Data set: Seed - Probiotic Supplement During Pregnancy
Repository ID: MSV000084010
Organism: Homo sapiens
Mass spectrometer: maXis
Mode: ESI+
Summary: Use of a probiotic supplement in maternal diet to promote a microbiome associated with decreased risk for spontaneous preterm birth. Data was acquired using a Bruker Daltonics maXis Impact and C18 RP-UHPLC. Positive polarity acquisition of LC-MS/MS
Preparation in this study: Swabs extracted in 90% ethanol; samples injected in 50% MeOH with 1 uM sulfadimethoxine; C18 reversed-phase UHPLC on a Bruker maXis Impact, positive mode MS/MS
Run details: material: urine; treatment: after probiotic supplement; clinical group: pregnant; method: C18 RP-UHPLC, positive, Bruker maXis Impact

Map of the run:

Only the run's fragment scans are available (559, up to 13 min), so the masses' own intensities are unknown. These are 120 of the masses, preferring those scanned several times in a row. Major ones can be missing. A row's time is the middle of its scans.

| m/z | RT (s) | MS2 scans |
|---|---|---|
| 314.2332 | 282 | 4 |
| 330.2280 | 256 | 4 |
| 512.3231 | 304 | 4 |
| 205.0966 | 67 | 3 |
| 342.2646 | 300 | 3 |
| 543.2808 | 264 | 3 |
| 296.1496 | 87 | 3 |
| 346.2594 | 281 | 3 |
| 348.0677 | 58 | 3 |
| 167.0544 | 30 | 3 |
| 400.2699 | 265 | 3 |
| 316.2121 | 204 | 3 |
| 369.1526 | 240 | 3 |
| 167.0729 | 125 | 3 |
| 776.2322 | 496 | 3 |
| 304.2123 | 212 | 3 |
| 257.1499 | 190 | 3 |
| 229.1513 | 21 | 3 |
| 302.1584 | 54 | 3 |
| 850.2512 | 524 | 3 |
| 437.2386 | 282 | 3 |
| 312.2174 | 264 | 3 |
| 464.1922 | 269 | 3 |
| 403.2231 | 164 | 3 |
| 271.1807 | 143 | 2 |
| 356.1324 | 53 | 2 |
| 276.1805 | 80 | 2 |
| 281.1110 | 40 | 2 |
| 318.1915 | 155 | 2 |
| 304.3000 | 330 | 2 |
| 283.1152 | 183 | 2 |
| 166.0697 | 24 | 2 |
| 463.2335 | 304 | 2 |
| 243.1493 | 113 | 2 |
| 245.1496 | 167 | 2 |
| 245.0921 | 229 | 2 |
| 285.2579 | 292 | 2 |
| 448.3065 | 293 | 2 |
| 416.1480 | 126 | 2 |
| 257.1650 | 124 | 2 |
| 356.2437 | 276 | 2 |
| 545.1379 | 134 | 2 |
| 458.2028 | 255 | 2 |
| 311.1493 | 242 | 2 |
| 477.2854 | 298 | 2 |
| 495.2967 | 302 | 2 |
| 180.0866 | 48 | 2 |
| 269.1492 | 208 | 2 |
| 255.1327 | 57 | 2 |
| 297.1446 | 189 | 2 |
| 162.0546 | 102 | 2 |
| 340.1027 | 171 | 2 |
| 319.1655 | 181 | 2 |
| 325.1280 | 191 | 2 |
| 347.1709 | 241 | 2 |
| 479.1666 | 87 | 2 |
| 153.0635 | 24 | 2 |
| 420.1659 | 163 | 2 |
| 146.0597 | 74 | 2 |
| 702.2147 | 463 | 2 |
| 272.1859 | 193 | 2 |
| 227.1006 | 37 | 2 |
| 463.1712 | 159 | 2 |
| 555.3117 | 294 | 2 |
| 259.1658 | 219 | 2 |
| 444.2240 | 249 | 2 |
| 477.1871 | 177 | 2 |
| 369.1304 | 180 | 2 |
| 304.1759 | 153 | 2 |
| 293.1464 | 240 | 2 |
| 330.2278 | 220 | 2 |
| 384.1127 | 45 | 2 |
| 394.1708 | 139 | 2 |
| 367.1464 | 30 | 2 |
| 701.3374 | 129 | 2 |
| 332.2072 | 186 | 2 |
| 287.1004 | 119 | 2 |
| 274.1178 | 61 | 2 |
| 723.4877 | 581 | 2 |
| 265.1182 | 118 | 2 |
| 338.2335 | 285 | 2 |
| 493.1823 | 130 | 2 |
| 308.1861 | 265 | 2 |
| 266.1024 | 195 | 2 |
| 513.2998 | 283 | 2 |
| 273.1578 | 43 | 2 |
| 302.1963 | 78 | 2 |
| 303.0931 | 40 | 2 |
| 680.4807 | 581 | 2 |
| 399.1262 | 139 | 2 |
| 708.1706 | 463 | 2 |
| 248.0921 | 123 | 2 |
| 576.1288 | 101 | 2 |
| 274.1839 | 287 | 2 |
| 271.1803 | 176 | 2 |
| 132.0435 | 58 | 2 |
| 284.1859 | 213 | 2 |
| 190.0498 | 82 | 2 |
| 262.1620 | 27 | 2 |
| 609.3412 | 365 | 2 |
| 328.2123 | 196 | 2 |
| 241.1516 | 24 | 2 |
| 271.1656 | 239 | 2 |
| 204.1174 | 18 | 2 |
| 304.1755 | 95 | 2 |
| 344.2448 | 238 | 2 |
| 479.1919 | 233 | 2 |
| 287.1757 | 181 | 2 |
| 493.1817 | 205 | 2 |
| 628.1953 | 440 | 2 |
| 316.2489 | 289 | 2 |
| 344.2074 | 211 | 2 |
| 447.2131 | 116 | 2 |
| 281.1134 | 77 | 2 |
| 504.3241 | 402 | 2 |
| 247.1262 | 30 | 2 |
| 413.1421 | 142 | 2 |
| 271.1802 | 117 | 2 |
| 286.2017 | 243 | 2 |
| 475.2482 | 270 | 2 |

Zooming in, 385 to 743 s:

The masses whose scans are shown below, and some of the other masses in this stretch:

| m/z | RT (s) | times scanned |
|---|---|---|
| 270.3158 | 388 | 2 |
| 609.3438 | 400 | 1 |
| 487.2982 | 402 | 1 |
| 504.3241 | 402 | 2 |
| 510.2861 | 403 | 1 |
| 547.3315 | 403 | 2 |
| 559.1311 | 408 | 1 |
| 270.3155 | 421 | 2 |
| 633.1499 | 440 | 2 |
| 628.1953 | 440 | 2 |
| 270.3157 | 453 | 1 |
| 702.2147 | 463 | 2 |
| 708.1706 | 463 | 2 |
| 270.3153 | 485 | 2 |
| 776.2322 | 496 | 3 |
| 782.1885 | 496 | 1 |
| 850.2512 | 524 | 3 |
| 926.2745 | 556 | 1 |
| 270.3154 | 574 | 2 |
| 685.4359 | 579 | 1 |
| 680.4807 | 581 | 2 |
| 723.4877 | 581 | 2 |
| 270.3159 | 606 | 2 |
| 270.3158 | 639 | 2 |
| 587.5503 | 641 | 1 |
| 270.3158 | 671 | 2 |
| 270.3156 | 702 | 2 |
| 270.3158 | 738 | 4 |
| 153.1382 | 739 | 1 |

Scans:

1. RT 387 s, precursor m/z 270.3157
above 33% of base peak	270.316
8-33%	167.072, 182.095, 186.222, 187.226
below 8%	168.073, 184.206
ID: Best ion formula, uncertain: C18H40N+.

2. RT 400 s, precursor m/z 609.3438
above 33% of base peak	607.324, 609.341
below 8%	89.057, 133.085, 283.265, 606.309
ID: Formula candidates: C36H49O8+, score 0.19. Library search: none.

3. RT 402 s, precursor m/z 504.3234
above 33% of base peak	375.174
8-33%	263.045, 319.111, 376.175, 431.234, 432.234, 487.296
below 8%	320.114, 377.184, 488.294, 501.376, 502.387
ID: C29H47NO4P+; most likely C29H43O4P as [M+NH4]+. No structure assigned. Estimated probability 0.72.
Peak formulas, by exact mass: m/z 487.296 C29H44O4P+ (NH3 lost); m/z 431.234 C25H36O4P+ (C4H11N lost); m/z 377.184 C21H30O4P+; m/z 375.174 C21H28O4P+; m/z 263.045 C13H12O4P+
Possible structures for C29H43O4P [M+NH4]+ (probability): CC(C)(C)c1cc2c(c(C(C)(C)C)c1)OP(=O)(O)Oc1c(cc(C(C)(C)C)cc1C(C)(C)C)C2 0.36; other 0.64

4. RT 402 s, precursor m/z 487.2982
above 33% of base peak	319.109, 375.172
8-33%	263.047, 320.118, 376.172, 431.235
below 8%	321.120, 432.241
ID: Elutes with scan 3, and together they fit one molecule, C29H43O4P, as [M+NH4]+ there and [M+H]+ here. [M+H]+ of C29H43O4P; best candidate, uncertain: CC(C)(C)c1cc2c(c(C(C)(C)C)c1)OP(=O)(O)Oc1c(cc(C(C)(C)C)cc1C(C)(C)C)C2. Estimated probability 0.53. Likely class: Organic phosphoric acids and derivatives.
Peak formulas, by exact mass: m/z 431.235 C25H36O4P+ (C4H8 lost); m/z 375.172 C21H28O4P+; m/z 320.118 C17H21O4P+•; m/z 319.109 C17H20O4P+
Possible structures for C29H43O4P [M+H]+ (probability): CC(C)(C)c1cc2c(c(C(C)(C)C)c1)OP(=O)(O)Oc1c(cc(C(C)(C)C)cc1C(C)(C)C)C2 0.53; CC(C)(C)c1ccc2c(C(C)(C)C)c1Cc1c(C(C)(C)C)ccc(c1C(C)(C)C)OP(=O)(O)O2 0.04; COP1(=O)Oc2c(cc(C(C)(C)C)cc2C(C)(C)C)-c2cc(C(C)(C)C)cc(C(C)(C)C)c2O1 0.04; CC(C)(C)c1cc2c(c(C(C)(C)C)c1)Cc1c(cc(C(C)(C)C)cc1C(C)(C)C)OP(=O)(O)O2 0.04; other 0.35

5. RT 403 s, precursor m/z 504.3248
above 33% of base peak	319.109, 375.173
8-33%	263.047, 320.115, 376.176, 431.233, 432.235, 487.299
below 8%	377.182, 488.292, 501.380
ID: Elutes with scan 4, and together they fit one molecule, C29H43O4P, as [M+H]+ there and [M+NH4]+ here. That would make the ion C29H47NO4P+.
Peak formulas, by exact mass: m/z 487.299 C29H44O4P+ (NH3 lost); m/z 431.233 C25H36O4P+ (C4H11N lost); m/z 375.173 C21H28O4P+; m/z 319.109 C17H20O4P+
Possible structures for C29H43O4P [M+NH4]+ (probability): CC(C)(C)c1cc2c(c(C(C)(C)C)c1)OP(=O)(O)Oc1c(cc(C(C)(C)C)cc1C(C)(C)C)C2 0.36; other 0.64

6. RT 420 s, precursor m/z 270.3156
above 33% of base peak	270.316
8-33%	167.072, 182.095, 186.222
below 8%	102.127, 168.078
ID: The ion is C18H40N+.

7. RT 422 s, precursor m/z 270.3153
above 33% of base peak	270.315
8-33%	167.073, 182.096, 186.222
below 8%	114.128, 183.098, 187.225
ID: Best ion formula, uncertain: C18H40N+.

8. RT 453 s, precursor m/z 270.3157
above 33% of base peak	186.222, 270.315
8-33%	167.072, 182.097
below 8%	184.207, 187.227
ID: Best ion formula, uncertain: C18H40N+. Estimated probability 0.66. Likely class: Organonitrogen compounds.
Peak formulas, by exact mass: m/z 270.315 C18H40N+ (precursor); m/z 186.222 C12H28N+ (C6H12 lost); m/z 184.207 C12H26N+ (C6H14 lost)

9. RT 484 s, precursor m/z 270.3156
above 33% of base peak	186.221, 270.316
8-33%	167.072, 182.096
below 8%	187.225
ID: Best ion formula, uncertain: C18H40N+. Estimated probability 0.66. Likely class: Organonitrogen compounds.
Peak formulas, by exact mass: m/z 270.316 C18H40N+ (precursor); m/z 186.221 C12H28N+ (C6H12 lost)

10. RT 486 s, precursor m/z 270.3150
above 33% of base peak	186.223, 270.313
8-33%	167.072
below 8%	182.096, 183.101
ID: The ion is C18H40N+. Estimated probability 0.97.
Peak formulas, by exact mass: m/z 270.313 C18H40N+ (precursor); m/z 186.223 C12H28N+ (C6H12 lost)

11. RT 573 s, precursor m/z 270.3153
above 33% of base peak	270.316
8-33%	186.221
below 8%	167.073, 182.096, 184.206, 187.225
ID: The ion is C18H40N+. Estimated probability 0.99.
Peak formulas, by exact mass: m/z 270.316 C18H40N+ (precursor); m/z 186.221 C12H28N+ (C6H12 lost); m/z 184.206 C12H26N+ (C6H14 lost)

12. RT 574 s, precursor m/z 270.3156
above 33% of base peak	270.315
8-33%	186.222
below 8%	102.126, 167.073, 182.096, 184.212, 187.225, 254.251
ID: The ion is C18H40N+. Estimated probability 0.97. Likely class: Organonitrogen compounds. This scan alone may not settle the call.
Peak formulas, by exact mass: m/z 270.315 C18H40N+ (precursor); m/z 186.222 C12H28N+ (C6H12 lost); m/z 102.126 C6H16N+

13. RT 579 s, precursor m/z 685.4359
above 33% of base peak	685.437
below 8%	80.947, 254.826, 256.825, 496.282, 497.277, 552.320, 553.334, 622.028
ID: Best ion formula, uncertain: C42H63NaO4P+. This ion alone may not settle the call.

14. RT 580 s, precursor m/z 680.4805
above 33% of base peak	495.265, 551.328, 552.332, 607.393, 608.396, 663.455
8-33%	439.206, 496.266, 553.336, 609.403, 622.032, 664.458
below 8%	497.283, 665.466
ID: [M+NH4]+ of C42H63O4P; probably Tris(2,4-di-tert-butylphenyl)phosphate, CC(C)(C)c1ccc(OP(=O)(Oc2ccc(C(C)(C)C)cc2C(C)(C)C)Oc2ccc(C(C)(C)C)cc2C(C)(C)C)c(C(C)(C)C)c1 or a near isomer. Estimated probability 0.86. Likely class: Organic phosphoric acids and derivatives.
Peak formulas, by exact mass: m/z 664.458 C42H65O4P+•; m/z 663.455 C42H64O4P+ (NH3 lost); m/z 609.403 C38H58O4P+ (C4H9N lost); m/z 608.396 C38H57O4P+•; m/z 607.393 C38H56O4P+ (C4H11N lost); m/z 551.328 C34H48O4P+; m/z 497.283 C30H42O4P+; m/z 495.265 C30H40O4P+
Possible structures for C42H63O4P [M+NH4]+ (probability): Tris(2,4-di-tert-butylphenyl)phosphate, CC(C)(C)c1ccc(OP(=O)(Oc2ccc(C(C)(C)C)cc2C(C)(C)C)Oc2ccc(C(C)(C)C)cc2C(C)(C)C)c(C(C)(C)C)c1 0.40; other 0.60

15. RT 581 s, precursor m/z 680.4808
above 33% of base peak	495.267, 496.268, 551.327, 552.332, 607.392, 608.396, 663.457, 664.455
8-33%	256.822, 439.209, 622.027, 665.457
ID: [M+NH4]+ of C42H63O4P; probably Tris(2,4-di-tert-butylphenyl)phosphate, CC(C)(C)c1ccc(OP(=O)(Oc2ccc(C(C)(C)C)cc2C(C)(C)C)Oc2ccc(C(C)(C)C)cc2C(C)(C)C)c(C(C)(C)C)c1 or a near isomer. Estimated probability 0.86. Likely class: Organic phosphoric acids and derivatives.
Peak formulas, by exact mass: m/z 664.455 C42H65O4P+•; m/z 607.392 C38H56O4P+ (C4H11N lost); m/z 551.327 C34H48O4P+; m/z 495.267 C30H40O4P+
Possible structures for C42H63O4P [M+NH4]+ (probability): Tris(2,4-di-tert-butylphenyl)phosphate, CC(C)(C)c1ccc(OP(=O)(Oc2ccc(C(C)(C)C)cc2C(C)(C)C)Oc2ccc(C(C)(C)C)cc2C(C)(C)C)c(C(C)(C)C)c1 0.40; other 0.60

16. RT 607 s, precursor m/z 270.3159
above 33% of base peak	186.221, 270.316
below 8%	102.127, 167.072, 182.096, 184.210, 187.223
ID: The ion is C18H40N+. Estimated probability 1.00. Likely class: Organonitrogen compounds.
Peak formulas, by exact mass: m/z 270.316 C18H40N+ (precursor); m/z 186.221 C12H28N+ (C6H12 lost); m/z 102.127 C6H16N+

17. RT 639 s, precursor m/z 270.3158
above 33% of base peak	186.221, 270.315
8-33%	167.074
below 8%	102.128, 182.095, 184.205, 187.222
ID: The ion is C18H40N+. Estimated probability 1.00.
Peak formulas, by exact mass: m/z 270.315 C18H40N+ (precursor); m/z 186.221 C12H28N+ (C6H12 lost); m/z 184.205 C12H26N+ (C6H14 lost); m/z 102.128 C6H16N+

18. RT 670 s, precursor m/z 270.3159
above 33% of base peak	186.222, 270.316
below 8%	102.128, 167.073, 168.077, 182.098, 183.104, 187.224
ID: The ion is C18H40N+. Estimated probability 1.00. Likely class: Organonitrogen compounds.
Peak formulas, by exact mass: m/z 270.316 C18H40N+ (precursor); m/z 186.222 C12H28N+ (C6H12 lost); m/z 102.128 C6H16N+

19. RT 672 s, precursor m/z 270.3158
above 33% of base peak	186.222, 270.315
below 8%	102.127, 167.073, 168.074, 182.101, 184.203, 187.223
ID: Formula candidates: C18H40N+, score 0.75. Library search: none.

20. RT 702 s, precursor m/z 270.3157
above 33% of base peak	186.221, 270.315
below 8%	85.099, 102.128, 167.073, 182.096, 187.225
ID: Formula candidates: C18H40N+, score 0.56. If C18H40N+: fragment formulas: 186.221 C12H28N+, 102.128 C6H16N+. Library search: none.

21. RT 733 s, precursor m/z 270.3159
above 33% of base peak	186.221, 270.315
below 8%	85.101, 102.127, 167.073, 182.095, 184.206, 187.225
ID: The ion is C18H40N+. Estimated probability 1.00. Likely class: Organonitrogen compounds.
Peak formulas, by exact mass: m/z 270.315 C18H40N+ (precursor); m/z 186.221 C12H28N+ (C6H12 lost); m/z 184.206 C12H26N+ (C6H14 lost); m/z 102.127 C6H16N+; m/z 85.101 C6H13+

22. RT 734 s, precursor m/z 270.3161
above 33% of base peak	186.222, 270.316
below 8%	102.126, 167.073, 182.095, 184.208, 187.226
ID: The ion is C18H40N+. Estimated probability 0.97. Likely class: Organonitrogen compounds. This scan alone may not settle the call.
Peak formulas, by exact mass: m/z 270.316 C18H40N+ (precursor); m/z 186.222 C12H28N+ (C6H12 lost); m/z 102.126 C6H16N+

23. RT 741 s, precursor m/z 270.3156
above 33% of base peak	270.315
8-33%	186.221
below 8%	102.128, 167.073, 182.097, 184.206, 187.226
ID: The ion is C18H40N+. Estimated probability 1.00. Likely class: Organonitrogen compounds.
Peak formulas, by exact mass: m/z 270.315 C18H40N+ (precursor); m/z 186.221 C12H28N+ (C6H12 lost); m/z 184.206 C12H26N+ (C6H14 lost); m/z 102.128 C6H16N+

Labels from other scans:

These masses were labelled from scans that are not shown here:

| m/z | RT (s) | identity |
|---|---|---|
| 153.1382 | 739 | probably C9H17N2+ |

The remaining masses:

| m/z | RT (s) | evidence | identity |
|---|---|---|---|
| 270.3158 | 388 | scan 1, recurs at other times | tentatively C18H40N+ (perhaps background, or a peak's tail) |
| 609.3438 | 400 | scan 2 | no label |
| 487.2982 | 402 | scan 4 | tentatively CC(C)(C)c1cc2c(c(C(C)(C)C)c1)OP(=O)(O)Oc1c(cc(C(C)(C)C)cc1C(C)(C)C)C2, C29H43O4P [M+H]+, usually a lab contaminant |
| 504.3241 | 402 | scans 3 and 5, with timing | probably [M+NH4]+ of the molecule that gives 487.2982 (C29H43O4P), usually a lab contaminant |
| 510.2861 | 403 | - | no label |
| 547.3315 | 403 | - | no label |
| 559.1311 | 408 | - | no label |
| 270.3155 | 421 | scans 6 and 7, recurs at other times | probably C18H40N+ (perhaps background, or a peak's tail) |
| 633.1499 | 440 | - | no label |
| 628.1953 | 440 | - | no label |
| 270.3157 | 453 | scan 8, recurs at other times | tentatively C18H40N+ (perhaps background, or a peak's tail) |
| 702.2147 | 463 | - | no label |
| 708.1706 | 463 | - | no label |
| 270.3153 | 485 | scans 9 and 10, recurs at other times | tentatively C18H40N+ (perhaps background, or a peak's tail) |
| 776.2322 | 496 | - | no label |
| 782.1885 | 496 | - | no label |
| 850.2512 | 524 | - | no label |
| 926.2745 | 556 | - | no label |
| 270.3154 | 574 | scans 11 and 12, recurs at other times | C18H40N+ (perhaps background, or a peak's tail) |
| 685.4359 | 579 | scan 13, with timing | probably [M+Na]+ of the molecule that gives 680.4807 (likely Tris(2,4-di-tert-butylphenyl)phosphate or an isomer), usually a lab contaminant |
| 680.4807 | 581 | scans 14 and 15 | likely Tris(2,4-di-tert-butylphenyl)phosphate or an isomer, C42H63O4P [M+NH4]+, usually a lab contaminant |
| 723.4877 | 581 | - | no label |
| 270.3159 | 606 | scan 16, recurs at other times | C18H40N+ (perhaps background, or a peak's tail) |
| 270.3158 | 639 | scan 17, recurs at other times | C18H40N+ (perhaps background, or a peak's tail) |
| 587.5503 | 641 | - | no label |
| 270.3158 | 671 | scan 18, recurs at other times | C18H40N+ (perhaps background, or a peak's tail) |
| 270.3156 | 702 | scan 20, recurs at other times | no label (perhaps background, or a peak's tail) |
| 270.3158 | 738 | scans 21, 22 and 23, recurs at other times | C18H40N+ (perhaps background, or a peak's tail) |

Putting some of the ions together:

- At 402 s, 2 masses probably come from one molecule, tentatively CC(C)(C)c1cc2c(c(C(C)(C)C)c1)OP(=O)(O)Oc1c(cc(C(C)(C)C)cc1C(C)(C)C)C2 (C29H43O4P), usually a lab contaminant: 487.2982 [M+H]+ and 504.3241 [M+NH4]+.
- At 581 s, 2 masses probably come from one molecule, likely Tris(2,4-di-tert-butylphenyl)phosphate or an isomer (C42H63O4P), usually a lab contaminant: 680.4807 [M+NH4]+ and 685.4359 [M+Na]+.